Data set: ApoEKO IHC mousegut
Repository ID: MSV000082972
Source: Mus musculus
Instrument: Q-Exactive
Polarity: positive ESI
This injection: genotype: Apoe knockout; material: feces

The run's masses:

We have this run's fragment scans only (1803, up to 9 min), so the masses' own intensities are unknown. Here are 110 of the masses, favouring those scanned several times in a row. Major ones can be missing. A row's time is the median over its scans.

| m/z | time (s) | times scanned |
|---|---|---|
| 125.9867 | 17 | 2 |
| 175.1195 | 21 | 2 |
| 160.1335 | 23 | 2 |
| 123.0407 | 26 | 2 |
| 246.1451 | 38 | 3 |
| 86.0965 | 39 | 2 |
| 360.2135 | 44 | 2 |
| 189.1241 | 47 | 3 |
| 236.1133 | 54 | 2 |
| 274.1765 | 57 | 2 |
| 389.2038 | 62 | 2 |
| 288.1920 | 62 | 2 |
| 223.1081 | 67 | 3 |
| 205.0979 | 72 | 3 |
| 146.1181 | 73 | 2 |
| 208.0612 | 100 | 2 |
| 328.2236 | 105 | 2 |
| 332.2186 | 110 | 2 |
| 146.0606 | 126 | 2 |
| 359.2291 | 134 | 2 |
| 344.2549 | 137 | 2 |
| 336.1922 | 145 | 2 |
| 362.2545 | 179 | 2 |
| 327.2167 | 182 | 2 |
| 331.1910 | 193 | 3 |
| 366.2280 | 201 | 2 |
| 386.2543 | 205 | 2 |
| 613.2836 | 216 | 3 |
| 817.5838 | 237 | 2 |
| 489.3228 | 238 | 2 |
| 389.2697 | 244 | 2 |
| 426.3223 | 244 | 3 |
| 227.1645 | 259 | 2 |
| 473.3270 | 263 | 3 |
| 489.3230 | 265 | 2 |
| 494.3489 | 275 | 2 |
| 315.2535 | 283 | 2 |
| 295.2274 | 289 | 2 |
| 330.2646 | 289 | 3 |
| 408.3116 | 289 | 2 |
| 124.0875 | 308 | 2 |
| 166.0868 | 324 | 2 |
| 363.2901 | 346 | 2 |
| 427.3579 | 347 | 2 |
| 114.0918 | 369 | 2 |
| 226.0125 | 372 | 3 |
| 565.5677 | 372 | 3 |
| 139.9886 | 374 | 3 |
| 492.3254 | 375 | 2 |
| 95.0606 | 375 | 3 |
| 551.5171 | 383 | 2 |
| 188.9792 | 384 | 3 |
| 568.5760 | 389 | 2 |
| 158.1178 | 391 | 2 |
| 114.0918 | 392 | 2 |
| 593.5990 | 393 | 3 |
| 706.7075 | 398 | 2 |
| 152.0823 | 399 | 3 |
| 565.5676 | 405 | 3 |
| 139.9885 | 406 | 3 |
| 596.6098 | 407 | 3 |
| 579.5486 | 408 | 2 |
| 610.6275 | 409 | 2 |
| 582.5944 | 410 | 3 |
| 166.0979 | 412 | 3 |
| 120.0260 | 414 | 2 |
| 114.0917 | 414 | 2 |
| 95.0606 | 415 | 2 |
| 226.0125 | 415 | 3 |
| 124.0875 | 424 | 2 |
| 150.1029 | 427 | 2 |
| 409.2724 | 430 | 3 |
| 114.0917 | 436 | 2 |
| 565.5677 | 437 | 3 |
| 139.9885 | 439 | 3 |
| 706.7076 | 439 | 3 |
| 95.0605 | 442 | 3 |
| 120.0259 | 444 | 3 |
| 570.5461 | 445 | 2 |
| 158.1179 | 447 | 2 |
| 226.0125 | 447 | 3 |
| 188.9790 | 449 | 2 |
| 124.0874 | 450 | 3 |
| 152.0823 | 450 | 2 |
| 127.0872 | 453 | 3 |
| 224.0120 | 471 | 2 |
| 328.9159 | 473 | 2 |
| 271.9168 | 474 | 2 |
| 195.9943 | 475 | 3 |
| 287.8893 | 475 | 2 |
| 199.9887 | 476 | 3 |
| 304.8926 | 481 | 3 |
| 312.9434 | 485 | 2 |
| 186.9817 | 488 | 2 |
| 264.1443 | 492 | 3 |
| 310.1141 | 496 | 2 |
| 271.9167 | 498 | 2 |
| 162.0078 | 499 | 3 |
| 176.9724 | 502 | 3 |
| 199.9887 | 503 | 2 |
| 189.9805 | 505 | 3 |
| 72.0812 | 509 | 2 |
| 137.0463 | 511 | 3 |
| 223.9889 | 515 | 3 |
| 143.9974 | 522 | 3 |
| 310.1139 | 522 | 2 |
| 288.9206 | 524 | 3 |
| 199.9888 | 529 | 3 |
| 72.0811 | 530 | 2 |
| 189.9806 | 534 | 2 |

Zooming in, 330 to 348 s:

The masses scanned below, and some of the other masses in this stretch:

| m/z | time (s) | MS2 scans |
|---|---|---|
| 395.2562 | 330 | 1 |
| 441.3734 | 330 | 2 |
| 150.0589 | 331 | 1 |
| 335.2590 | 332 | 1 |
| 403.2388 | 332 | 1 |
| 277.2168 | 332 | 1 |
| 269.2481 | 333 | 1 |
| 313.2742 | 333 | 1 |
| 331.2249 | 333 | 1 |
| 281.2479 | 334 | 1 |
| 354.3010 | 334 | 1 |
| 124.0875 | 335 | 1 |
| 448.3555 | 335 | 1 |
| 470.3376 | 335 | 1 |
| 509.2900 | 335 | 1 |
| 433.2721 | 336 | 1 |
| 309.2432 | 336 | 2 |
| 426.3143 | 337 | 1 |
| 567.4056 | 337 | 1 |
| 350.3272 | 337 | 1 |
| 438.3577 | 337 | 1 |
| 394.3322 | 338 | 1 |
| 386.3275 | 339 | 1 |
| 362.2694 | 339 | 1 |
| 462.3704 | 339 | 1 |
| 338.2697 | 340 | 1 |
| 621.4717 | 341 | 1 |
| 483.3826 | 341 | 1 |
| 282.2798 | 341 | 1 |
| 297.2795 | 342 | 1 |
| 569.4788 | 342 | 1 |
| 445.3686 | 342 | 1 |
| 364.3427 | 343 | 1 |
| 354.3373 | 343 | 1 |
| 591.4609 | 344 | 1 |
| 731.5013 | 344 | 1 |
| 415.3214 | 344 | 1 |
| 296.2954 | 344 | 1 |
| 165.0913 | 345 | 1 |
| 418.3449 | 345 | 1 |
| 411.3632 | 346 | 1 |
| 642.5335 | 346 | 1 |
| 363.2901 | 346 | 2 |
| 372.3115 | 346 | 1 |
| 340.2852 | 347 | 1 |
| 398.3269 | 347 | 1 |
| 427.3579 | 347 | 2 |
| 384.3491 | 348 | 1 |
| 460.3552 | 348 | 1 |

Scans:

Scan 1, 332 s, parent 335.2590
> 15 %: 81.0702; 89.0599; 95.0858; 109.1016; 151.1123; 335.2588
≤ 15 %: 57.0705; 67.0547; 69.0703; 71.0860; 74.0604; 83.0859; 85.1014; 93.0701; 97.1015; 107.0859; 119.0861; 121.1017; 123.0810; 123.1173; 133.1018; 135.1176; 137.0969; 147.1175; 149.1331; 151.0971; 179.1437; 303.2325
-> Composition C21H35O3+; not identified further. (p = 0.99).
Peak formulas, by exact mass: m/z 335.2588 C21H35O3+ (precursor); m/z 303.2325 C20H31O2+ (loss of CH4O); m/z 179.1437 C12H19O+; m/z 151.1123 C10H15O+; m/z 149.1331 C11H17+; m/z 147.1175 C11H15+; m/z 137.0969 C9H13O+; m/z 135.1176 C10H15+; m/z 133.1018 C10H13+; m/z 123.1173 C9H15+; m/z 123.0810 C8H11O+; m/z 121.1017 C9H13+; m/z 119.0861 C9H11+; m/z 109.1016 C8H13+; m/z 107.0859 C8H11+; m/z 97.1015 C7H13+; m/z 95.0858 C7H11+; m/z 93.0701 C7H9+; m/z 85.1014 C6H13+; m/z 83.0859 C6H11+; m/z 81.0702 C6H9+; m/z 71.0860 C5H11+; m/z 69.0703 C5H9+; m/z 67.0547 C5H7+; m/z 57.0705 C4H9+

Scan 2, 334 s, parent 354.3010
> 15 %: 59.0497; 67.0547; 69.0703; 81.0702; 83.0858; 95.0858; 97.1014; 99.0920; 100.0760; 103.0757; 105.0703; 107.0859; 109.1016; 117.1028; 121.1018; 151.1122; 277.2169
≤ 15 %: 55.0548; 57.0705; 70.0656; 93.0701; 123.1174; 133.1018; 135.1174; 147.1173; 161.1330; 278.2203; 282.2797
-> Composition C21H40NO3+; not identified further. (p = 0.92).
Peak formulas, by exact mass: m/z 282.2797 C18H36NO+ (loss of C3H4O2); m/z 277.2169 C18H29O2+; m/z 161.1330 C12H17+; m/z 151.1122 C10H15O+; m/z 147.1173 C11H15+; m/z 135.1174 C10H15+; m/z 133.1018 C10H13+; m/z 123.1174 C9H15+; m/z 121.1018 C9H13+; m/z 109.1016 C8H13+; m/z 107.0859 C8H11+; m/z 105.0703 C8H9+; m/z 103.0757 C5H11O2+; m/z 100.0760 C5H10NO+; m/z 97.1014 C7H13+; m/z 95.0858 C7H11+; m/z 93.0701 C7H9+; m/z 83.0858 C6H11+; m/z 81.0702 C6H9+; m/z 70.0656 C4H8N+; m/z 69.0703 C5H9+; m/z 67.0547 C5H7+; m/z 59.0497 C3H7O+; m/z 57.0705 C4H9+; m/z 55.0548 C4H7+

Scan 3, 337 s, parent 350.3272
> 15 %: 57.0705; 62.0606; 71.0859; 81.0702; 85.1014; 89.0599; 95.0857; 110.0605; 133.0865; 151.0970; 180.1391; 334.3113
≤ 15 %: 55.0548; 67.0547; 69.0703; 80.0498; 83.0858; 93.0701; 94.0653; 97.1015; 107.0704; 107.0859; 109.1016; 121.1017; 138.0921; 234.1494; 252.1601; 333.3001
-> Composition C19H44NO4+; not identified further. (p = 0.96). Class: Organooxygen compounds.
Peak formulas, by exact mass: m/z 333.3001 C19H41O4+ (loss of NH3); m/z 151.0970 C6H15O4+; m/z 121.1017 C9H13+; m/z 109.1016 C8H13+; m/z 107.0859 C8H11+; m/z 107.0704 C4H11O3+; m/z 97.1015 C7H13+; m/z 95.0857 C7H11+; m/z 93.0701 C7H9+; m/z 85.1014 C6H13+; m/z 83.0858 C6H11+; m/z 81.0702 C6H9+; m/z 71.0859 C5H11+; m/z 69.0703 C5H9+; m/z 67.0547 C5H7+; m/z 57.0705 C4H9+; m/z 55.0548 C4H7+

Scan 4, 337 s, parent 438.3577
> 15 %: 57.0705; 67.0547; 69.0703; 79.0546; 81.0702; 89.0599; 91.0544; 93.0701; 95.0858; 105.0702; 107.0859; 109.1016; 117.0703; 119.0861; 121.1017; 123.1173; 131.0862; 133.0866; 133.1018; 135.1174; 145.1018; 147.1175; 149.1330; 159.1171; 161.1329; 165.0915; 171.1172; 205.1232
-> Tentative composition C26H48NO4+. This ion alone may not settle the call. (p = 0.51).
Peak formulas, by exact mass: m/z 205.1232 C13H17O2+; m/z 171.1172 C13H15+; m/z 165.0915 C10H13O2+; m/z 161.1329 C12H17+; m/z 159.1171 C12H15+; m/z 149.1330 C11H17+; m/z 147.1175 C11H15+; m/z 145.1018 C11H13+; m/z 135.1174 C10H15+; m/z 133.1018 C10H13+; m/z 131.0862 C10H11+; m/z 123.1173 C9H15+; m/z 121.1017 C9H13+; m/z 119.0861 C9H11+; m/z 117.0703 C9H9+; m/z 109.1016 C8H13+; m/z 107.0859 C8H11+; m/z 105.0702 C8H9+; m/z 95.0858 C7H11+; m/z 93.0701 C7H9+; m/z 91.0544 C7H7+; m/z 81.0702 C6H9+; m/z 79.0546 C6H7+; m/z 69.0703 C5H9+; m/z 67.0547 C5H7+; m/z 57.0705 C4H9+

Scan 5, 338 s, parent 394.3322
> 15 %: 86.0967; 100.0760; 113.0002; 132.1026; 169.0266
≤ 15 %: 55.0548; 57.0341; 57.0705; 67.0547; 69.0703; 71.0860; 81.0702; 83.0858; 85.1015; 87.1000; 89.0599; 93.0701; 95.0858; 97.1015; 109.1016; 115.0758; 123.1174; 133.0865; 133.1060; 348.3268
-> A weak lead: FA 18:2 amide of leucine, C24H43NO3, [M+H]+. A better scan would help confirm this. (p = 0.55).
Peak formulas, by exact mass: m/z 132.1026 C6H14NO2+; m/z 115.0758 C6H11O2+; m/z 109.1016 C8H13+; m/z 100.0760 C5H10NO+; m/z 97.1015 C7H13+; m/z 95.0858 C7H11+; m/z 86.0967 C5H12N+; m/z 85.1015 C6H13+; m/z 83.0858 C6H11+; m/z 81.0702 C6H9+; m/z 71.0860 C5H11+; m/z 69.0703 C5H9+; m/z 67.0547 C5H7+; m/z 57.0705 C4H9+; m/z 57.0341 C3H5O+

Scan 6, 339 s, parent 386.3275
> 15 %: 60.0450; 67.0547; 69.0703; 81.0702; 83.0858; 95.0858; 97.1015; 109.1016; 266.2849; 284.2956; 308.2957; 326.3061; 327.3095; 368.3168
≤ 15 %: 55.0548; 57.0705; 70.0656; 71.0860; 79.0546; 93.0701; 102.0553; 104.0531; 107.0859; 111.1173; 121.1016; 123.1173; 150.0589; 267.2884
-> Composition C22H44NO4+; not identified further. (p = 1.00).
Peak formulas, by exact mass: m/z 368.3168 C22H42NO3+ (loss of H2O); m/z 326.3061 C20H40NO2+ (loss of C2H4O2); m/z 308.2957 C20H38NO+ (loss of C2H6O3); m/z 284.2956 C18H38NO+; m/z 266.2849 C18H36N+; m/z 123.1173 C9H15+; m/z 121.1016 C9H13+; m/z 111.1173 C8H15+; m/z 109.1016 C8H13+; m/z 107.0859 C8H11+; m/z 102.0553 C4H8NO2+; m/z 97.1015 C7H13+; m/z 95.0858 C7H11+; m/z 93.0701 C7H9+; m/z 83.0858 C6H11+; m/z 81.0702 C6H9+; m/z 79.0546 C6H7+; m/z 71.0860 C5H11+; m/z 70.0656 C4H8N+; m/z 69.0703 C5H9+; m/z 67.0547 C5H7+; m/z 60.0450 C2H6NO+; m/z 57.0705 C4H9+; m/z 55.0548 C4H7+

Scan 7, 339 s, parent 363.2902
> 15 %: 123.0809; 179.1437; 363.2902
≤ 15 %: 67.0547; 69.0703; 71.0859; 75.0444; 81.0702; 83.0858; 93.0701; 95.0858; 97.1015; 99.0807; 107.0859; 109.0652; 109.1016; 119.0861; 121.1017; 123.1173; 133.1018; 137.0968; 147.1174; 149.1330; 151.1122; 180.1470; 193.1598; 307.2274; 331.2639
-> [M+H]+ of C23H38O3; a weak lead is methyl 11-(3,4-dimethyl-5-pentylfuran-2-yl)undec-10-enoate, CCCCCc1oc(C=CCCCCCCCCC(=O)OC)c(C)c1C or something close to it. (p = 0.65).
Peak formulas, by exact mass: m/z 363.2902 C23H39O3+ (precursor); m/z 331.2639 C22H35O2+ (loss of CH4O); m/z 307.2274 C19H31O3+ (loss of C4H8); m/z 179.1437 C12H19O+; m/z 151.1122 C10H15O+; m/z 149.1330 C11H17+; m/z 147.1174 C11H15+; m/z 137.0968 C9H13O+; m/z 133.1018 C10H13+; m/z 123.1173 C9H15+; m/z 123.0809 C8H11O+; m/z 121.1017 C9H13+; m/z 119.0861 C9H11+; m/z 109.1016 C8H13+; m/z 109.0652 C7H9O+; m/z 107.0859 C8H11+; m/z 99.0807 C6H11O+; m/z 95.0858 C7H11+; m/z 93.0701 C7H9+; m/z 83.0858 C6H11+; m/z 81.0702 C6H9+; m/z 75.0444 C3H7O2+; m/z 71.0859 C5H11+; m/z 69.0703 C5H9+; m/z 67.0547 C5H7+

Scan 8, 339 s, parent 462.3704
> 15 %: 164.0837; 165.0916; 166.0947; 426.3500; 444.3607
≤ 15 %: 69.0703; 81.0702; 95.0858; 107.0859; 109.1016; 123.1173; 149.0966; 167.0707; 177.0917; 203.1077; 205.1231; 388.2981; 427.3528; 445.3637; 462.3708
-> Neutral losses: H2O to 444.3607, 2 H2O to 426.3500. Tentative formulas, best first: C27H48N3O3+ 0.82; C25H53NO4P+ 0.17. Top candidate: [M+H]+ of C27H47N3O3. If C27H48N3O3+: fragments: 444.3607 C27H46N3O2+, 426.3500 C27H44N3O+, 388.2981 C23H38N3O2+, 205.1231 C13H17O2+, 177.0917 C11H13O2+, 167.0707 C9H11O3+, 165.0916 C10H13O2+, 123.1173 C9H15+, 109.1016 C8H13+, 95.0858 C7H11+, 81.0702 C6H9+, 69.0703 C5H9+.

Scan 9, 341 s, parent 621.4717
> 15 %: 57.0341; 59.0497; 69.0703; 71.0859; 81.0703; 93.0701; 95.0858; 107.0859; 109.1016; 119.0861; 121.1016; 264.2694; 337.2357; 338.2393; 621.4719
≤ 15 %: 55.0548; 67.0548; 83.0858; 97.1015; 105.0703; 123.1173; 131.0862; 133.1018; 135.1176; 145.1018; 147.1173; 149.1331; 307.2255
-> Tentative composition C35H66NaO7+.
Peak formulas, by exact mass: m/z 621.4719 C35H66NaO7+ (precursor); m/z 337.2357 C18H34NaO4+; m/z 307.2255 C17H32NaO3+; m/z 149.1331 C11H17+; m/z 147.1173 C11H15+; m/z 145.1018 C11H13+; m/z 135.1176 C10H15+; m/z 133.1018 C10H13+; m/z 131.0862 C10H11+; m/z 123.1173 C9H15+; m/z 121.1016 C9H13+; m/z 119.0861 C9H11+; m/z 109.1016 C8H13+; m/z 107.0859 C8H11+; m/z 105.0703 C8H9+; m/z 97.1015 C7H13+; m/z 95.0858 C7H11+; m/z 93.0701 C7H9+; m/z 83.0858 C6H11+; m/z 81.0703 C6H9+; m/z 71.0859 C5H11+; m/z 69.0703 C5H9+; m/z 67.0548 C5H7+; m/z 59.0497 C3H7O+; m/z 57.0341 C3H5O+; m/z 55.0548 C4H7+

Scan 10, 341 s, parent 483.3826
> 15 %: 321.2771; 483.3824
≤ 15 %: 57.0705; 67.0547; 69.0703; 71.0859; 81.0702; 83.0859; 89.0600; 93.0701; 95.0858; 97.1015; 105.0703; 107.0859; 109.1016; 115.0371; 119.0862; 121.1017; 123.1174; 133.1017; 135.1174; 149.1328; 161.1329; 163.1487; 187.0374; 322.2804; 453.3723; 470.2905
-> Likely formula C30H52O3 ([M+Na]+, ion C30H52NaO3+). A better scan would help confirm this. (p = 0.82).
Peak formulas, by exact mass: m/z 483.3824 C30H52NaO3+ (precursor); m/z 453.3723 C29H50NaO2+ (loss of CH2O); m/z 321.2771 C19H38NaO2+; m/z 187.0374 C9H8NaO3+; m/z 163.1487 C12H19+; m/z 161.1329 C12H17+; m/z 149.1328 C11H17+; m/z 135.1174 C10H15+; m/z 133.1017 C10H13+; m/z 123.1174 C9H15+; m/z 121.1017 C9H13+; m/z 119.0862 C9H11+; m/z 115.0371 C3H8NaO3+; m/z 109.1016 C8H13+; m/z 107.0859 C8H11+; m/z 105.0703 C8H9+; m/z 97.1015 C7H13+; m/z 95.0858 C7H11+; m/z 93.0701 C7H9+; m/z 83.0859 C6H11+; m/z 81.0702 C6H9+; m/z 71.0859 C5H11+; m/z 69.0703 C5H9+; m/z 67.0547 C5H7+; m/z 57.0705 C4H9+

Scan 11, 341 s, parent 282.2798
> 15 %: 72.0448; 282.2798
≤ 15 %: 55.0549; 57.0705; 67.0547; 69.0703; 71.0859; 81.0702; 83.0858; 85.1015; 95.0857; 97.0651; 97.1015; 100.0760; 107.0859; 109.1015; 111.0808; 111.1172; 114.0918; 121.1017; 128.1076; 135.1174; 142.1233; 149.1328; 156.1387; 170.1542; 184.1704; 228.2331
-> A weak lead: FA 16:1 amide of dimethylamine, C18H35NO, [M+H]+. (p = 0.60).
Peak formulas, by exact mass: m/z 282.2798 C18H36NO+ (precursor); m/z 228.2331 C14H30NO+ (loss of C4H6); m/z 170.1542 C10H20NO+; m/z 156.1387 C9H18NO+; m/z 149.1328 C11H17+; m/z 142.1233 C8H16NO+; m/z 135.1174 C10H15+; m/z 128.1076 C7H14NO+; m/z 121.1017 C9H13+; m/z 114.0918 C6H12NO+; m/z 111.1172 C8H15+; m/z 109.1015 C8H13+; m/z 107.0859 C8H11+; m/z 100.0760 C5H10NO+; m/z 97.1015 C7H13+; m/z 95.0857 C7H11+; m/z 83.0858 C6H11+; m/z 81.0702 C6H9+; m/z 72.0448 C3H6NO+; m/z 71.0859 C5H11+; m/z 69.0703 C5H9+; m/z 67.0547 C5H7+; m/z 57.0705 C4H9+; m/z 55.0549 C4H7+

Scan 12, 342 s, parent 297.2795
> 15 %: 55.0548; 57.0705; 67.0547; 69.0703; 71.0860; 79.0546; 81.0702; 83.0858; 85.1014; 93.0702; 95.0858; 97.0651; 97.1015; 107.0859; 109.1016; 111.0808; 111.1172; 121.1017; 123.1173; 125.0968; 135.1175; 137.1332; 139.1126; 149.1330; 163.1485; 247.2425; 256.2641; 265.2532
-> A weak lead: FA 18:1 methyl ester, C19H36O2, [M+H]+. (p = 0.64).
Peak formulas, by exact mass: m/z 265.2532 C18H33O+ (loss of CH4O); m/z 247.2425 C18H31+; m/z 163.1485 C12H19+; m/z 149.1330 C11H17+; m/z 139.1126 C9H15O+; m/z 137.1332 C10H17+; m/z 135.1175 C10H15+; m/z 125.0968 C8H13O+; m/z 123.1173 C9H15+; m/z 121.1017 C9H13+; m/z 111.1172 C8H15+; m/z 111.0808 C7H11O+; m/z 109.1016 C8H13+; m/z 107.0859 C8H11+; m/z 97.1015 C7H13+; m/z 97.0651 C6H9O+; m/z 95.0858 C7H11+; m/z 93.0702 C7H9+; m/z 85.1014 C6H13+; m/z 83.0858 C6H11+; m/z 81.0702 C6H9+; m/z 79.0546 C6H7+; m/z 71.0860 C5H11+; m/z 69.0703 C5H9+; m/z 67.0547 C5H7+; m/z 57.0705 C4H9+; m/z 55.0548 C4H7+

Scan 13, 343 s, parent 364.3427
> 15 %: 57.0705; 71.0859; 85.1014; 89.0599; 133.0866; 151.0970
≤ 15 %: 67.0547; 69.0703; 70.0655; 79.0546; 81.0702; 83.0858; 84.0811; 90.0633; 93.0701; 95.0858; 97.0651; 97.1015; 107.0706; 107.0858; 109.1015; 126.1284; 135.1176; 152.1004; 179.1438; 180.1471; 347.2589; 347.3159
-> [M+NH4]+ of C20H42O4; a weak lead is 2-[2-(2-tetradecoxyethoxy)ethoxy]ethanol, CCCCCCCCCCCCCCOCCOCCOCCO or something close to it. (p = 0.61). Class: Organooxygen compounds.
Peak formulas, by exact mass: m/z 347.3159 C20H43O4+ (loss of NH3); m/z 179.1438 C12H19O+; m/z 151.0970 C6H15O4+; m/z 135.1176 C10H15+; m/z 107.0706 C4H11O3+; m/z 95.0858 C7H11+; m/z 93.0701 C7H9+; m/z 85.1014 C6H13+; m/z 83.0858 C6H11+; m/z 81.0702 C6H9+; m/z 79.0546 C6H7+; m/z 71.0859 C5H11+; m/z 69.0703 C5H9+; m/z 67.0547 C5H7+; m/z 57.0705 C4H9+

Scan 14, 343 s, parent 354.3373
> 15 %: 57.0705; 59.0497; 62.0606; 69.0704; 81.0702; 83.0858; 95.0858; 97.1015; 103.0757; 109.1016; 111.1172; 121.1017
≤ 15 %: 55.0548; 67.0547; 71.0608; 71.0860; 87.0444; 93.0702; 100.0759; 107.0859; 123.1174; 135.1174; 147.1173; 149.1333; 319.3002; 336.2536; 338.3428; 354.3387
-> Composition C22H44NO2+; not identified further. (p = 0.99).
Peak formulas, by exact mass: m/z 354.3387 C22H44NO2+ (precursor); m/z 319.3002 C22H39O+ (loss of H2O + NH3); m/z 149.1333 C11H17+; m/z 147.1173 C11H15+; m/z 135.1174 C10H15+; m/z 123.1174 C9H15+; m/z 121.1017 C9H13+; m/z 111.1172 C8H15+; m/z 109.1016 C8H13+; m/z 107.0859 C8H11+; m/z 103.0757 C5H11O2+; m/z 97.1015 C7H13+; m/z 95.0858 C7H11+; m/z 93.0702 C7H9+; m/z 87.0444 C4H7O2+; m/z 83.0858 C6H11+; m/z 81.0702 C6H9+; m/z 71.0860 C5H11+; m/z 69.0704 C5H9+; m/z 67.0547 C5H7+; m/z 59.0497 C3H7O+; m/z 57.0705 C4H9+; m/z 55.0548 C4H7+

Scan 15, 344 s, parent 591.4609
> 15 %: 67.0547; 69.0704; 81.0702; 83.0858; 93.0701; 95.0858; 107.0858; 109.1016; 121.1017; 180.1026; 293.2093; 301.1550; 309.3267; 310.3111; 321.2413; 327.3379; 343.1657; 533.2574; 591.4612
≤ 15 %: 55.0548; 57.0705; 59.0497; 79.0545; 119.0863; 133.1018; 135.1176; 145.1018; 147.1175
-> Low-mass fragments fit 147.1175 C11H15+, 145.1018 C11H13+, 135.1176 C10H15+, 133.1018 C10H13+, 121.1017 C9H13+, 119.0863 C9H11+, 109.1016 C8H13+, 107.0858 C8H11+, 95.0858 C7H11+, 93.0701 C7H9+, 83.0858 C6H11+, 81.0702 C6H9+, 79.0545 C6H7+, 69.0704 C5H9+, 67.0547 C5H7+, 59.0497 C3H7O+, 57.0705 C4H9+, 55.0548 C4H7+.

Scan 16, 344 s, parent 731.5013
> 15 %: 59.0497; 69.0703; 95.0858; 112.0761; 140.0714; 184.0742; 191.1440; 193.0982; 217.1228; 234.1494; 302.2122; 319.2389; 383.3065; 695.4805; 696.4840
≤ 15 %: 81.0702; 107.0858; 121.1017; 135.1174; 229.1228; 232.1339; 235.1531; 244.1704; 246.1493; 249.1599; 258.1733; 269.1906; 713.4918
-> Neutral losses: H2O to 713.4918, 2 H2O to 695.4805. Tentative formulas, best first: C45H67N2O6+ 0.55. Top candidate: [M+H]+ of C45H66N2O6. If C45H67N2O6+: fragments: 713.4918 C45H65N2O5+, 695.4805 C45H63N2O4+, 383.3065 C25H39N2O+, 319.2389 C19H31N2O2+, 302.2122 C19H28NO2+, 269.1906 C19H25O+, 249.1599 C14H21N2O2+, 246.1493 C15H20NO2+, 244.1704 C16H22NO+, 234.1494 C14H20NO2+, 232.1339 C14H18NO2+, 229.1228 C15H17O2+, 217.1228 C14H17O2+, 193.0982 C10H13N2O2+, 191.1440 C13H19O+, 140.0714 C7H10NO2+, 135.1174 C10H15+, 121.1017 C9H13+, 112.0761 C6H10NO+, 107.0858 C8H11+, 95.0858 C7H11+, 81.0702 C6H9+, 69.0703 C5H9+, 59.0497 C3H7O+.

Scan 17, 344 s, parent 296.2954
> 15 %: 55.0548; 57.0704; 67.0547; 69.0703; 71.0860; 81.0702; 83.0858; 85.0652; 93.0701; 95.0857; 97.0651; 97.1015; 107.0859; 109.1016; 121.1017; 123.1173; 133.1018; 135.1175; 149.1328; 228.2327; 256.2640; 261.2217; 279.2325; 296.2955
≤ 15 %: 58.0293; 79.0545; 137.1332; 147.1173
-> Likely formula C19H37NO ([M+H]+, ion C19H38NO+). (p = 0.75).
Peak formulas, by exact mass: m/z 296.2955 C19H38NO+ (precursor); m/z 256.2640 C16H34NO+ (loss of C3H4); m/z 228.2327 C14H30NO+ (loss of C5H8); m/z 149.1328 C11H17+; m/z 147.1173 C11H15+; m/z 137.1332 C10H17+; m/z 135.1175 C10H15+; m/z 133.1018 C10H13+; m/z 123.1173 C9H15+; m/z 121.1017 C9H13+; m/z 109.1016 C8H13+; m/z 107.0859 C8H11+; m/z 97.1015 C7H13+; m/z 97.0651 C6H9O+; m/z 95.0857 C7H11+; m/z 93.0701 C7H9+; m/z 85.0652 C5H9O+; m/z 83.0858 C6H11+; m/z 81.0702 C6H9+; m/z 79.0545 C6H7+; m/z 71.0860 C5H11+; m/z 69.0703 C5H9+; m/z 67.0547 C5H7+; m/z 58.0293 C2H4NO+; m/z 57.0704 C4H9+; m/z 55.0548 C4H7+

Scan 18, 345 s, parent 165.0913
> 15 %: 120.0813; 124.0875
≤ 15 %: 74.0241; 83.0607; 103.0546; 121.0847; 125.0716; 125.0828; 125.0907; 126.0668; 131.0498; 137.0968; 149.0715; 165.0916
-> Low-mass fragments fit 125.0716 C6H9N2O+, 124.0875 C6H10N3+, 120.0813 C8H10N+. Possible markers: 120.0813 (phenylalanine immonium).

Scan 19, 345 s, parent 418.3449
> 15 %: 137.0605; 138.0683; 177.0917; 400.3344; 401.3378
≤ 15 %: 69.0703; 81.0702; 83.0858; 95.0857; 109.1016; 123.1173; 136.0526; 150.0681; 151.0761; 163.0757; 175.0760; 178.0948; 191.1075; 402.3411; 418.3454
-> Neutral losses: H2O to 400.3344. Low-mass fragments fit 137.0605 C8H9O2+, 109.1016 C8H13+, 95.0857 C7H11+, 81.0702 C6H9+, 69.0703 C5H9+. Tentative formulas, best first: C23H49NO3P+ 0.19; C25H44N3O2+ 0.14.

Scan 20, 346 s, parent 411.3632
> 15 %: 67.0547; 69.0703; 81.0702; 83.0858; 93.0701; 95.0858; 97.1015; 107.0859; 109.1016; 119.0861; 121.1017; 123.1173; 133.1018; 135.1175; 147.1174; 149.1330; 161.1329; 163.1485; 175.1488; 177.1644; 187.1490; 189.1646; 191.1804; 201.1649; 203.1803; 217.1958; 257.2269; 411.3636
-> Low-mass fragments fit 163.1485 C12H19+, 161.1329 C12H17+, 149.1330 C11H17+, 147.1174 C11H15+, 135.1175 C10H15+, 133.1018 C10H13+, 123.1173 C9H15+, 121.1017 C9H13+, 119.0861 C9H11+, 109.1016 C8H13+, 107.0859 C8H11+, 97.1015 C7H13+, 95.0858 C7H11+, 93.0701 C7H9+, 83.0858 C6H11+, 81.0702 C6H9+, 69.0703 C5H9+, 67.0547 C5H7+.

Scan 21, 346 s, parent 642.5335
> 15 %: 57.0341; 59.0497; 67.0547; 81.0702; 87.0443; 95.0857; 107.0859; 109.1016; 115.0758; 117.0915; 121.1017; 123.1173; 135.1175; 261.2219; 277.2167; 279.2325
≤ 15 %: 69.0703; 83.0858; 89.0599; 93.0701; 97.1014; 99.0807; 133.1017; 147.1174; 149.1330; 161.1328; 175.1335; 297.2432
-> Tentative composition C37H72NO7+. (p = 0.52).
Peak formulas, by exact mass: m/z 297.2432 C18H33O3+; m/z 279.2325 C18H31O2+; m/z 277.2167 C18H29O2+; m/z 261.2219 C18H29O+; m/z 175.1335 C9H19O3+; m/z 161.1328 C12H17+; m/z 149.1330 C11H17+; m/z 147.1174 C11H15+; m/z 135.1175 C10H15+; m/z 133.1017 C10H13+; m/z 123.1173 C9H15+; m/z 121.1017 C9H13+; m/z 117.0915 C6H13O2+; m/z 115.0758 C6H11O2+; m/z 109.1016 C8H13+; m/z 107.0859 C8H11+; m/z 99.0807 C6H11O+; m/z 97.1014 C7H13+; m/z 95.0857 C7H11+; m/z 93.0701 C7H9+; m/z 87.0443 C4H7O2+; m/z 83.0858 C6H11+; m/z 81.0702 C6H9+; m/z 69.0703 C5H9+; m/z 67.0547 C5H7+; m/z 59.0497 C3H7O+; m/z 57.0341 C3H5O+

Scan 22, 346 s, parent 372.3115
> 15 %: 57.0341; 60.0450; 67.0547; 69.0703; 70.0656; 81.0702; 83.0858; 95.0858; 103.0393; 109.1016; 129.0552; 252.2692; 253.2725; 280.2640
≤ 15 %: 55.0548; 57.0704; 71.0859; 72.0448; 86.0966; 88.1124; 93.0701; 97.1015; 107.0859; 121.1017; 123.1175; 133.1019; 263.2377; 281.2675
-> Tentative composition C21H42NO4+. (p = 0.59).
Peak formulas, by exact mass: m/z 280.2640 C18H34NO+ (loss of C3H8O3); m/z 263.2377 C18H31O+; m/z 252.2692 C17H34N+; m/z 133.1019 C10H13+; m/z 129.0552 C6H9O3+; m/z 123.1175 C9H15+; m/z 121.1017 C9H13+; m/z 109.1016 C8H13+; m/z 107.0859 C8H11+; m/z 103.0393 C4H7O3+; m/z 97.1015 C7H13+; m/z 95.0858 C7H11+; m/z 93.0701 C7H9+; m/z 88.1124 C5H14N+; m/z 86.0966 C5H12N+; m/z 83.0858 C6H11+; m/z 81.0702 C6H9+; m/z 72.0448 C3H6NO+; m/z 71.0859 C5H11+; m/z 70.0656 C4H8N+; m/z 69.0703 C5H9+; m/z 67.0547 C5H7+; m/z 60.0450 C2H6NO+; m/z 57.0704 C4H9+; m/z 57.0341 C3H5O+; m/z 55.0548 C4H7+

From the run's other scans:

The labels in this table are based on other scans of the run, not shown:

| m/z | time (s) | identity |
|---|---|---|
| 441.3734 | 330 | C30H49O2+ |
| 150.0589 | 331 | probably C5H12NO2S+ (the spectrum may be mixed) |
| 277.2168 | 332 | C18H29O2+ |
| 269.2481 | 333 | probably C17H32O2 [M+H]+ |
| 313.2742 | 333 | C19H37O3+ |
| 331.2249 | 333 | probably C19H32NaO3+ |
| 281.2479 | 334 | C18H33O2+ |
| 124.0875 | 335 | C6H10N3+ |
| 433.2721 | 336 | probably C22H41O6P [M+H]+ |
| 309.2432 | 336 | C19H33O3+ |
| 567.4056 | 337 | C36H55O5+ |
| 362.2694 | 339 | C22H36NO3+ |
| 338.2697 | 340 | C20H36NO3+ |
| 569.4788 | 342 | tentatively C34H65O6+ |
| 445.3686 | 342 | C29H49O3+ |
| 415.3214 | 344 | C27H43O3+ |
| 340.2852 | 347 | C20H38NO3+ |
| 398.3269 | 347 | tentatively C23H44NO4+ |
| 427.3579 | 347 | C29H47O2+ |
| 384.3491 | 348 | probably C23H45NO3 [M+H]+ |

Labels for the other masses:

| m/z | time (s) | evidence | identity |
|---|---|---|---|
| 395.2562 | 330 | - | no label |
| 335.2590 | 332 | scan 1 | C21H35O3+ |
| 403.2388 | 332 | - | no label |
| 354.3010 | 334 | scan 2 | C21H40NO3+ |
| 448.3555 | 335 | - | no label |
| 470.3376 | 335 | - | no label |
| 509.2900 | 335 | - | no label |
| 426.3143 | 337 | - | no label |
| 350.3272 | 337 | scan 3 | C19H44NO4+ |
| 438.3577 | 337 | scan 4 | tentatively C26H48NO4+ |
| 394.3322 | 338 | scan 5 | tentatively FA 18:2 amide of leucine, C24H43NO3 [M+H]+ |
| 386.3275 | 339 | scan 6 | C22H44NO4+ |
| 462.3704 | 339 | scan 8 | no label |
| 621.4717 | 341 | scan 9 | tentatively C35H66NaO7+ |
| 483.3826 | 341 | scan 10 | probably C30H52O3 [M+Na]+ |
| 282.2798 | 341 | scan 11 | tentatively FA 16:1 amide of dimethylamine, C18H35NO [M+H]+ |
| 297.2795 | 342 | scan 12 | tentatively FA 18:1 methyl ester, C19H36O2 [M+H]+ |
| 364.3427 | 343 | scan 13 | tentatively 2-[2-(2-tetradecoxyethoxy)ethoxy]ethanol or an isomer, C20H42O4 [M+NH4]+, usually a lab contaminant |
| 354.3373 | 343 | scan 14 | C22H44NO2+ |
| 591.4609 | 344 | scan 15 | no label |
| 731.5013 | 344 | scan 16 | no label |
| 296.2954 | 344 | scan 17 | probably C19H37NO [M+H]+ |
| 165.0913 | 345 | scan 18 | no label |
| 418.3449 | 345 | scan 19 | no label |
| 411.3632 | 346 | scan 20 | no label |
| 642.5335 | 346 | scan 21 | tentatively C37H72NO7+ |
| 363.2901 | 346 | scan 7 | tentatively methyl 11-(3,4-dimethyl-5-pentylfuran-2-yl)undec-10-enoate or an isomer, C23H38O3 [M+H]+ |
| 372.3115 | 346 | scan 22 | tentatively C21H42NO4+ |
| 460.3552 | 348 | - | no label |